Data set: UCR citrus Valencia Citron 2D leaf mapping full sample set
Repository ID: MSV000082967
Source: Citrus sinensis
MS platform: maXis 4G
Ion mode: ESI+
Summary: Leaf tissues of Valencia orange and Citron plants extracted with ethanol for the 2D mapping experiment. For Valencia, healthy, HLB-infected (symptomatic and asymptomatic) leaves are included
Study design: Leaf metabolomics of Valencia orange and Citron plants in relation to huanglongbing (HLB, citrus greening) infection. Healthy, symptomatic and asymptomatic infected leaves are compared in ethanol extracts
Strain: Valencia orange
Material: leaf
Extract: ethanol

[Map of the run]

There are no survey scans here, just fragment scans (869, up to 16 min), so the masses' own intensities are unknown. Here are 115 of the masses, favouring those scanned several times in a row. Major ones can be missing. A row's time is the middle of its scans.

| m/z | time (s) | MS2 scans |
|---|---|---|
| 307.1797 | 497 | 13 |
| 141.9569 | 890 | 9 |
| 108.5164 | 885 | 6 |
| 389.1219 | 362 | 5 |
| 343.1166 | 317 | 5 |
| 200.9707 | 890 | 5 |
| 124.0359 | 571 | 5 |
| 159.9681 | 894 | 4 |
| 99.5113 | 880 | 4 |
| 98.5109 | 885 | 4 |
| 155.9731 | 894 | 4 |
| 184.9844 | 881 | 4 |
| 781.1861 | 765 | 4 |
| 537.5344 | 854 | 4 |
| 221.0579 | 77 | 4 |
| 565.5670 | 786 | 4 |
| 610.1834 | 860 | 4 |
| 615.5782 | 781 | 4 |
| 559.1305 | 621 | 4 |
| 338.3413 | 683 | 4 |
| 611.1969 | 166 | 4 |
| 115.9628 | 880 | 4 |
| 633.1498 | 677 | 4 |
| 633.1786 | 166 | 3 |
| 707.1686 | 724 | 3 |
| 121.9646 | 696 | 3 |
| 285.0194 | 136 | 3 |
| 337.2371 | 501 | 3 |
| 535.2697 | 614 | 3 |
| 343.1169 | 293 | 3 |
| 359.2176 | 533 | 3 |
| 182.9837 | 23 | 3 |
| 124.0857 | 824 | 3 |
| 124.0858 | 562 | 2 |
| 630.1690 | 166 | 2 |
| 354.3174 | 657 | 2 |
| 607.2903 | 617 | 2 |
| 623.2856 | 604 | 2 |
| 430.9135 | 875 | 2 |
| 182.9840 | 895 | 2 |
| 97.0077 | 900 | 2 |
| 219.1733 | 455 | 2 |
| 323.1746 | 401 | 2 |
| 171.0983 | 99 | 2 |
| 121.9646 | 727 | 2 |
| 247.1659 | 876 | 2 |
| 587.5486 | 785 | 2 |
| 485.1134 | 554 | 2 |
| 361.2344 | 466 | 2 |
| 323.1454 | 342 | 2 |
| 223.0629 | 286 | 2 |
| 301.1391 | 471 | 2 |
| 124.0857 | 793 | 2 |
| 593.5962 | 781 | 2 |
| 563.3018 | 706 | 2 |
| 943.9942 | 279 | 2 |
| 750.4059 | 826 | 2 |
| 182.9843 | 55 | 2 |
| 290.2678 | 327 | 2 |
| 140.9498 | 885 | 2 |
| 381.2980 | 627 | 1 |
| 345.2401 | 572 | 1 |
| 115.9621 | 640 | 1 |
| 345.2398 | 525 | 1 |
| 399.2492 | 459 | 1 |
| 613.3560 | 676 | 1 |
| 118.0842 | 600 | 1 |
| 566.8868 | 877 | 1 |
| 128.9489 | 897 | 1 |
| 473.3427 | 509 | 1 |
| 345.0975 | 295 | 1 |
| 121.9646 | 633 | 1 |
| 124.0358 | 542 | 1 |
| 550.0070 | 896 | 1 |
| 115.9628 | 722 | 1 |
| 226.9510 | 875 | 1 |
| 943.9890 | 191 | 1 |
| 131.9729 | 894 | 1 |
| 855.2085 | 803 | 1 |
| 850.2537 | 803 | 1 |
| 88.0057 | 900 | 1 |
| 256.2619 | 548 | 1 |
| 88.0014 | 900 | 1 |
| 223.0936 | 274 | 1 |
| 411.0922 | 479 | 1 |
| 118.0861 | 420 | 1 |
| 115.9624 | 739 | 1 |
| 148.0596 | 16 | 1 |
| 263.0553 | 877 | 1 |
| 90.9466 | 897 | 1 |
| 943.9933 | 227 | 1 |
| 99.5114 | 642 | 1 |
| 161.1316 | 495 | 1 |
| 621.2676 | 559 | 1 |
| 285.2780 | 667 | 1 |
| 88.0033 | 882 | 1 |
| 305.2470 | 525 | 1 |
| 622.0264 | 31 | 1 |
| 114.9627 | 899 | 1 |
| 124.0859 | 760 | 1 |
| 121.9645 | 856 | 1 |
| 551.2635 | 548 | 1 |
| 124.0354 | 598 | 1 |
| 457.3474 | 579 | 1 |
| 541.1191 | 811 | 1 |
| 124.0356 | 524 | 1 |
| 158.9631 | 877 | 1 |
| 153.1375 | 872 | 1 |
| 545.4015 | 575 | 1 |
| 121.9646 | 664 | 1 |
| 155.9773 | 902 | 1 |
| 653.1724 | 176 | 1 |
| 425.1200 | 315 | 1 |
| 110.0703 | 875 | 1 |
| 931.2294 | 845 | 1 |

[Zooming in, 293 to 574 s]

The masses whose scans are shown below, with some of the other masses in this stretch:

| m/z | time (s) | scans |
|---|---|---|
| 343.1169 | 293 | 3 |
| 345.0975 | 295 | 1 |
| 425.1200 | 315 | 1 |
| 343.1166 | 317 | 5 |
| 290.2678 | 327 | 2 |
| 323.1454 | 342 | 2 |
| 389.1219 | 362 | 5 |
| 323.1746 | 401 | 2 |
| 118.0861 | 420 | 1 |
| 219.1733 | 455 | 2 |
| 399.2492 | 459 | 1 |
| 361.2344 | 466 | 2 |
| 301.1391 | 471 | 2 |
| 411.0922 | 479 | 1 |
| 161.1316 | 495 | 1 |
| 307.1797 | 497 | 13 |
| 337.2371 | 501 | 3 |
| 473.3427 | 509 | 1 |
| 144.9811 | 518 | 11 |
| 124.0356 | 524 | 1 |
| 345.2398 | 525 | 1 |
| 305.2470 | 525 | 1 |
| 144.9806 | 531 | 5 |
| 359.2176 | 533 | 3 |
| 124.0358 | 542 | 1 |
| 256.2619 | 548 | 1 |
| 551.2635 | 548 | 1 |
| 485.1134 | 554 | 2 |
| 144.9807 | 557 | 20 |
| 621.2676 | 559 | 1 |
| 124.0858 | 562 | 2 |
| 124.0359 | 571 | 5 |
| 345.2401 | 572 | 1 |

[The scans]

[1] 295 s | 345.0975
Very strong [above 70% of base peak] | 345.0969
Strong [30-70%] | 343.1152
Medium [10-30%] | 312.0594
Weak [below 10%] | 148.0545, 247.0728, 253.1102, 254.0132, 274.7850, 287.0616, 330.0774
Best ion formula, uncertain: C18H17O7+.

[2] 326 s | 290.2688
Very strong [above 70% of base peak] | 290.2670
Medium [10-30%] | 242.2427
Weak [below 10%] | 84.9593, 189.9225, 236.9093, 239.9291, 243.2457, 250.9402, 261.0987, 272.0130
Best ion formula, uncertain: C16H36NO3+. A better scan would help confirm this.

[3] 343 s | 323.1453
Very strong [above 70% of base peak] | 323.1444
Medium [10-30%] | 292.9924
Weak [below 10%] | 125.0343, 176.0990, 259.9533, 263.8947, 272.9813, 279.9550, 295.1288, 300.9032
Ion formula C15H24NaO6+; adduct and structure open. This ion alone may not settle the call.

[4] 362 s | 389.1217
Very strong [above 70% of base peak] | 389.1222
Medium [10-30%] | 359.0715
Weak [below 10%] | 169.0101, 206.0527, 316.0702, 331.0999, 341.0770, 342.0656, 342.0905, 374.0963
Ion formula C20H21O8+; adduct and structure open. A better scan would help confirm this.

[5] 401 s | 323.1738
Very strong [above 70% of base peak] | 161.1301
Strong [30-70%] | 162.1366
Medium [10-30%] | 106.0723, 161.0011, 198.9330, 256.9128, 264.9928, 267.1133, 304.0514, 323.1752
Best ion formula, uncertain: C20H23N2O2+. A better scan would help confirm this. Much of the strong signal is not assigned to this ion.

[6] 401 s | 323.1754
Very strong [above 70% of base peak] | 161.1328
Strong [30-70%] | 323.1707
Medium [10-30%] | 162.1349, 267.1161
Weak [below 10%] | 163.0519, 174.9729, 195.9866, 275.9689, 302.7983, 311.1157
Likely formula C20H22N2O2 ([M+H]+, ion C20H23N2O2+). Confidence 0.70.
Fragment ions:
- m/z 161.1328 C12H17+ (loss of C8H6N2O2)
- m/z 323.1707 C20H23N2O2+ (precursor)

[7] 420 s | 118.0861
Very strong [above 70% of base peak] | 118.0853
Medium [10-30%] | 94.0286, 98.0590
Ion formula C5H12NO2+; adduct and structure open. A better scan would help confirm this.

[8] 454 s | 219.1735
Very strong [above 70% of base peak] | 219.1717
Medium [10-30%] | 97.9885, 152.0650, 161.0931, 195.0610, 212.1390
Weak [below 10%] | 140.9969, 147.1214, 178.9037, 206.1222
Best ion formula, uncertain: C15H23O+. A better scan would help confirm this.

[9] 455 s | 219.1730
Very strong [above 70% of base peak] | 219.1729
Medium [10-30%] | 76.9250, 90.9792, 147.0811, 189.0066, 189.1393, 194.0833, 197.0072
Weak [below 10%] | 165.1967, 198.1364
Best ion formula, uncertain: C15H23O+. A better scan would help confirm this.

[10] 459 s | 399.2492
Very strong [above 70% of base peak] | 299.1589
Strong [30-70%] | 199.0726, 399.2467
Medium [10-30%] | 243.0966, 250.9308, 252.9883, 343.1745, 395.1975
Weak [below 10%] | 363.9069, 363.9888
[M+H]+ of C18H39O7P; a weak lead is Tri(butoxyethyl)phosphate, CCCCOCCOP(=O)(OCCOCCCC)OCCOCCCC or something close to it. Confidence 0.56. Class: Organic phosphoric acids and derivatives.
Fragment ions:
- m/z 199.0726 C6H16O5P+
- m/z 243.0966 C8H20O6P+ (loss of C10H20O)
- m/z 299.1589 C12H28O6P+ (loss of C6H12O)
- m/z 399.2467 C18H40O7P+ (precursor)
Ranked candidates for C18H39O7P [M+H]+:
- Tri(butoxyethyl)phosphate, CCCCOCCOP(=O)(OCCOCCCC)OCCOCCCC: 51%
- tris[1-(2-methylpropoxy)ethyl] phosphate, CC(C)COC(C)OP(=O)(OC(C)OCC(C)C)OC(C)OCC(C)C: 5%
- something else: 44%

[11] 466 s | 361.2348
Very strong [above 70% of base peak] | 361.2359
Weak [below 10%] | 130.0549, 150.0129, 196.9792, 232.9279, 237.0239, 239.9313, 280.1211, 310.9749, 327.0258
Best ion formula, uncertain: C20H34NaO4+. A better scan would help confirm this.

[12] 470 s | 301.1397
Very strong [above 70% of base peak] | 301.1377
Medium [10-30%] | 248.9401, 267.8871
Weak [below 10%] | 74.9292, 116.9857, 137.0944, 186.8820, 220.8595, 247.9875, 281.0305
Best ion formula, uncertain: C16H22NaO4+. A better scan would help confirm this.

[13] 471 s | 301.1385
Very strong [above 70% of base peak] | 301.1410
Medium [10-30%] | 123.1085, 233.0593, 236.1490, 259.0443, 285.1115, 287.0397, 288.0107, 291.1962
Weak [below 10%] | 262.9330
Best ion formula, uncertain: C16H22NaO4+. A better scan would help confirm this.

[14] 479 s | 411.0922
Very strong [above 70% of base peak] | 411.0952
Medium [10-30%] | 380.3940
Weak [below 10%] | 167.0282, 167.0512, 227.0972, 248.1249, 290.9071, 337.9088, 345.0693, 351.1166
Best ion formula, uncertain: C22H16N2NaO5+. A better scan would help confirm this.

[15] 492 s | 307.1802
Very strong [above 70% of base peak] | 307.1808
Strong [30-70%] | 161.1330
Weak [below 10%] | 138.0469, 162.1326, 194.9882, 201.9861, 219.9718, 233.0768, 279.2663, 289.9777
Best ion formula, uncertain: C20H23N2O+. Confidence 0.89. Class: Diazanaphthalenes.
Fragment ions:
- m/z 161.1330 C12H17+ (loss of C8H6N2O)
- m/z 307.1808 C20H23N2O+ (precursor)

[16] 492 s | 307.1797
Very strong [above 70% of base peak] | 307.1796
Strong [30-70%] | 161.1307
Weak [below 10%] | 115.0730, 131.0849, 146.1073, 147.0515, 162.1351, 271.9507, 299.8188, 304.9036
Ion formula C20H23N2O+; adduct and structure open. A better scan would help confirm this. Confidence 0.98.
Fragment ions:
- m/z 131.0849 C10H11+ (loss of C10H12N2O)
- m/z 161.1307 C12H17+ (loss of C8H6N2O)
- m/z 307.1796 C20H23N2O+ (precursor)

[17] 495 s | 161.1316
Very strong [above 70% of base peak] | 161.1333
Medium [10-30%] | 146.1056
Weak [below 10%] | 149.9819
Best ion formula, uncertain: C12H17+. Possibly formed in the source.

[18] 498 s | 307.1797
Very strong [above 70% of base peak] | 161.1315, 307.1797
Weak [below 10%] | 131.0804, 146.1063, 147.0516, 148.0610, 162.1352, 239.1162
Ion formula C20H23N2O+; adduct and structure open. Confidence 0.96. Class: Diazanaphthalenes. A better scan would help confirm this.
Fragment ions:
- m/z 161.1315 C12H17+ (loss of C8H6N2O)
- m/z 239.1162 C15H15N2O+ (loss of C5H8)
- m/z 307.1797 C20H23N2O+ (precursor)

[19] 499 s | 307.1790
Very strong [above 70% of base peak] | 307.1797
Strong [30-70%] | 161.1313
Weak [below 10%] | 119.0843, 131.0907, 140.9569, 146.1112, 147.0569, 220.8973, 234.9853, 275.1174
Ion formula C20H23N2O+; adduct and structure open. A better scan would help confirm this. Confidence 0.97.
Fragment ions:
- m/z 119.0843 C9H11+ (loss of C11H12N2O)
- m/z 161.1313 C12H17+ (loss of C8H6N2O)
- m/z 307.1797 C20H23N2O+ (precursor)

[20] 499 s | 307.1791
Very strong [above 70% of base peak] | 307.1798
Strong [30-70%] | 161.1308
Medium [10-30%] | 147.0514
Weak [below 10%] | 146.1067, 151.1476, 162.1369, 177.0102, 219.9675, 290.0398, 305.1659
Ion formula C20H23N2O+; adduct and structure open. A better scan would help confirm this. Confidence 0.96.
Fragment ions:
- m/z 161.1308 C12H17+ (loss of C8H6N2O)
- m/z 307.1798 C20H23N2O+ (precursor)

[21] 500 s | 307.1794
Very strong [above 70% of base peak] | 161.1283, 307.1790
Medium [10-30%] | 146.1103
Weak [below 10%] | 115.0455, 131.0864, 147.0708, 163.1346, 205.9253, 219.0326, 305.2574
Ion formula C20H23N2O+; adduct and structure open. A better scan would help confirm this.

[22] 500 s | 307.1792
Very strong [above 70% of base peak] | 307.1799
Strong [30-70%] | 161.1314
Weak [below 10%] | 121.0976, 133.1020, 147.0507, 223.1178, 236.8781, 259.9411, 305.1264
Ion formula C20H23N2O+; adduct and structure open. Confidence 0.98. Class: Diazanaphthalenes. A better scan would help confirm this.
Fragment ions:
- m/z 133.1020 C10H13+ (loss of C10H10N2O)
- m/z 161.1314 C12H17+ (loss of C8H6N2O)
- m/z 307.1799 C20H23N2O+ (precursor)

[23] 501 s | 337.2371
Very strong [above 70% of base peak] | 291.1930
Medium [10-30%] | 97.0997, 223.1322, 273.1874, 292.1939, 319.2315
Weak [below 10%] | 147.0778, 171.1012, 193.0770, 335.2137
Ion formula C20H33O4+; adduct and structure open. A better scan would help confirm this. Confidence 0.91.
Fragment ions:
- m/z 97.0997 C7H13+
- m/z 171.1012 C9H15O3+ (loss of C11H18O)
- m/z 223.1322 C13H19O3+ (loss of C7H14O)
- m/z 291.1930 C18H27O3+ (loss of C2H6O)

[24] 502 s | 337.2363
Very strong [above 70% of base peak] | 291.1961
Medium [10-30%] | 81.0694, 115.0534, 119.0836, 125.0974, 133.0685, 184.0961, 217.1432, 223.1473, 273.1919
Best ion formula, uncertain: C20H33O4+. Confidence 0.82.
Fragment ions:
- m/z 81.0694 C6H9+
- m/z 115.0534 C9H7+
- m/z 217.1432 C11H21O4+ (loss of C9H12)
- m/z 223.1473 C17H19+
- m/z 291.1961 C18H27O3+ (loss of C2H6O)

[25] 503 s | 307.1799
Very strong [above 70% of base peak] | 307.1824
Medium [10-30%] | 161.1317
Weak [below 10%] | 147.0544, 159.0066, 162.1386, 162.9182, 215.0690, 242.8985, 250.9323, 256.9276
Best ion formula, uncertain: C20H23N2O+.

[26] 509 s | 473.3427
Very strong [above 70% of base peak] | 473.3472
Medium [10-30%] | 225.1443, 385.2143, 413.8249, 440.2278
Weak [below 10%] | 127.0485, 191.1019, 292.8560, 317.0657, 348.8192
Ion formula C24H50NaO7+; adduct and structure open. This ion alone may not settle the call.

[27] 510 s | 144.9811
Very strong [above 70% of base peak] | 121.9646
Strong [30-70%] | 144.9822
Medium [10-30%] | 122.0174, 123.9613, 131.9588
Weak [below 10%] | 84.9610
Likely inorganic or metal-containing ion. Confidence 0.80.

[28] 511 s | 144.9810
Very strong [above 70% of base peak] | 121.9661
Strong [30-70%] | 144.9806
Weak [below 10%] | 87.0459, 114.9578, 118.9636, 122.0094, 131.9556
Best ion formula, uncertain: C2H7ClO3P+. A better scan would help confirm this. Much of the strong signal is not assigned to this ion.

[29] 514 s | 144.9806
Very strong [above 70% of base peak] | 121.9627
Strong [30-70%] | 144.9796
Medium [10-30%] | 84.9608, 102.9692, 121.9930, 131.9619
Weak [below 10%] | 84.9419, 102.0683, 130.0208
Likely inorganic or metal-containing ion. Confidence 0.80.

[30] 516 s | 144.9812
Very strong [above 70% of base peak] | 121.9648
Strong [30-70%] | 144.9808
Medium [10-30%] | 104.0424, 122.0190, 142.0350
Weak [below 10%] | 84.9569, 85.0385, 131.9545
Likely inorganic or metal-containing ion. Confidence 0.80.

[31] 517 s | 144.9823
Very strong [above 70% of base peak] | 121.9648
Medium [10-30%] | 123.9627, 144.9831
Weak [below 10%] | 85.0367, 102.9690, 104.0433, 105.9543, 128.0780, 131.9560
Likely inorganic or metal-containing ion. Confidence 0.80.

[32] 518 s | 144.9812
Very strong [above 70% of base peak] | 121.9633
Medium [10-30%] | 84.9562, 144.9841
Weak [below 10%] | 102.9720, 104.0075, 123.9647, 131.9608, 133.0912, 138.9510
Likely inorganic or metal-containing ion. Confidence 0.80.

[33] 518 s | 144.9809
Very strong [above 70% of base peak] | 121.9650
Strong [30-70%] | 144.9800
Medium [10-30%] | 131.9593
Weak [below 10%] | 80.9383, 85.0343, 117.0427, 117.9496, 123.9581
Likely inorganic or metal-containing ion. Confidence 0.80.

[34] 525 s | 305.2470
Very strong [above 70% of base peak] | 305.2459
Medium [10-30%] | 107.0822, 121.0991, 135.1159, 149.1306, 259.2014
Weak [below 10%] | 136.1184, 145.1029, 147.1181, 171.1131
Best ion formula, uncertain: C20H33O2+. A better scan would help confirm this.

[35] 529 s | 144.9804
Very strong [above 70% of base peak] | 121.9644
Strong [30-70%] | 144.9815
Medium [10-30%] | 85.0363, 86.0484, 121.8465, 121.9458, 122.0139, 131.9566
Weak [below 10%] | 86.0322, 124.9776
Best ion formula, uncertain: C2H7ClO3P+. A better scan would help confirm this. Much of the strong signal is not assigned to this ion.

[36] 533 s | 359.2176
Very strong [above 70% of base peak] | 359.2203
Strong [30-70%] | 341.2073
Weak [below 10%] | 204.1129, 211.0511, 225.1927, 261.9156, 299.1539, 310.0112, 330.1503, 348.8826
Ion formula C20H32NaO4+; adduct and structure open. A better scan would help confirm this.

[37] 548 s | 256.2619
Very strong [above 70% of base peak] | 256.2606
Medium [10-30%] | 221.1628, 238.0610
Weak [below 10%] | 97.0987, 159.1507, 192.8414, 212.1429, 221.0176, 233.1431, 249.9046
Best ion formula, uncertain: C16H34NO+. A better scan would help confirm this.

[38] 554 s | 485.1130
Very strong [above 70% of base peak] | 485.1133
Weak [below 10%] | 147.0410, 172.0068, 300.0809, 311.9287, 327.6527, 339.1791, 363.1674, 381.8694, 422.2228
Best ion formula, uncertain: C23H21F3N2NaO3S+. This ion alone may not settle the call.

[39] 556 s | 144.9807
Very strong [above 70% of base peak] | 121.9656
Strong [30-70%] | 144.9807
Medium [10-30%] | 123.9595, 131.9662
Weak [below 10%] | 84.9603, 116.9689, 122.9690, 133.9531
Likely inorganic or metal-containing ion. Confidence 0.80.

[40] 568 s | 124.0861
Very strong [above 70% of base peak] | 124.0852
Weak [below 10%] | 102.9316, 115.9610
Best ion formula, uncertain: C6H10N3+. A better scan would help confirm this.

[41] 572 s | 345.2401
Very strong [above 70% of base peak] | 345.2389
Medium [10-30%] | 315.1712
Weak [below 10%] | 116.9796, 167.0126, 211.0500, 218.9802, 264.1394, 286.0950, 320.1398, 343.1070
Ion formula C20H34NaO3+; adduct and structure open. This ion alone may not settle the call.

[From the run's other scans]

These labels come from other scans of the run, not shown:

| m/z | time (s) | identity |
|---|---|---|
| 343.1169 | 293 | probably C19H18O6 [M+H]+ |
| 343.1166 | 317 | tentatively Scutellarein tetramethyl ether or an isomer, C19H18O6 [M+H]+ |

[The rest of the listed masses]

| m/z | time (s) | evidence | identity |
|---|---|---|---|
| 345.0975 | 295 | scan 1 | tentatively C18H17O7+ |
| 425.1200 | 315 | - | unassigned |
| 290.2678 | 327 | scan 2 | tentatively C16H36NO3+ |
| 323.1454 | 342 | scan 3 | probably C15H24NaO6+ |
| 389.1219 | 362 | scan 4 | probably C20H21O8+ |
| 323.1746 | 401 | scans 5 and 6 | probably C20H22N2O2 [M+H]+ |
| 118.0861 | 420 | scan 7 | probably C5H12NO2+ |
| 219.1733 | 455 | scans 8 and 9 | tentatively C15H23O+ |
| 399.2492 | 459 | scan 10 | tentatively Tri(butoxyethyl)phosphate or an isomer, C18H39O7P [M+H]+, usually a lab contaminant |
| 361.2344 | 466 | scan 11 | tentatively C20H34NaO4+ |
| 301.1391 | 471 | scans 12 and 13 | tentatively C16H22NaO4+ |
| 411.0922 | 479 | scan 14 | tentatively C22H16N2NaO5+ |
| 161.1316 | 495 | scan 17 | tentatively C12H17+ |
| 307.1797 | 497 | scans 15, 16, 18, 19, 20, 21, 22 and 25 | tentatively C20H23N2O+ |
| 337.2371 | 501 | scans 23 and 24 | probably C20H33O4+ |
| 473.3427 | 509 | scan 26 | probably C24H50NaO7+ |
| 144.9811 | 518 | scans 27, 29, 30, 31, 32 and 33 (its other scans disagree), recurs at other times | probably an inorganic or metal-containing ion (perhaps background, or a peak's tail) |
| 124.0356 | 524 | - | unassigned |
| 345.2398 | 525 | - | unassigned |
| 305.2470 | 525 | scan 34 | tentatively C20H33O2+ |
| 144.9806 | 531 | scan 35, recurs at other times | tentatively C2H7ClO3P+ (the spectrum may be mixed) (perhaps background, or a peak's tail) |
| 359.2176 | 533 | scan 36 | probably C20H32NaO4+ |
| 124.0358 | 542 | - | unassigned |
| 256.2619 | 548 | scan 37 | tentatively C16H34NO+ |
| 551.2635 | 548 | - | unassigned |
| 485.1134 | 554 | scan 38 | tentatively C23H21F3N2NaO3S+ |
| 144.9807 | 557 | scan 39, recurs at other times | probably an inorganic or metal-containing ion (perhaps background, or a peak's tail) |
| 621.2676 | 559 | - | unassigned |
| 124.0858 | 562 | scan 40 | tentatively C6H10N3+ |
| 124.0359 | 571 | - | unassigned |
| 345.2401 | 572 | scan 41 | probably C20H34NaO3+ |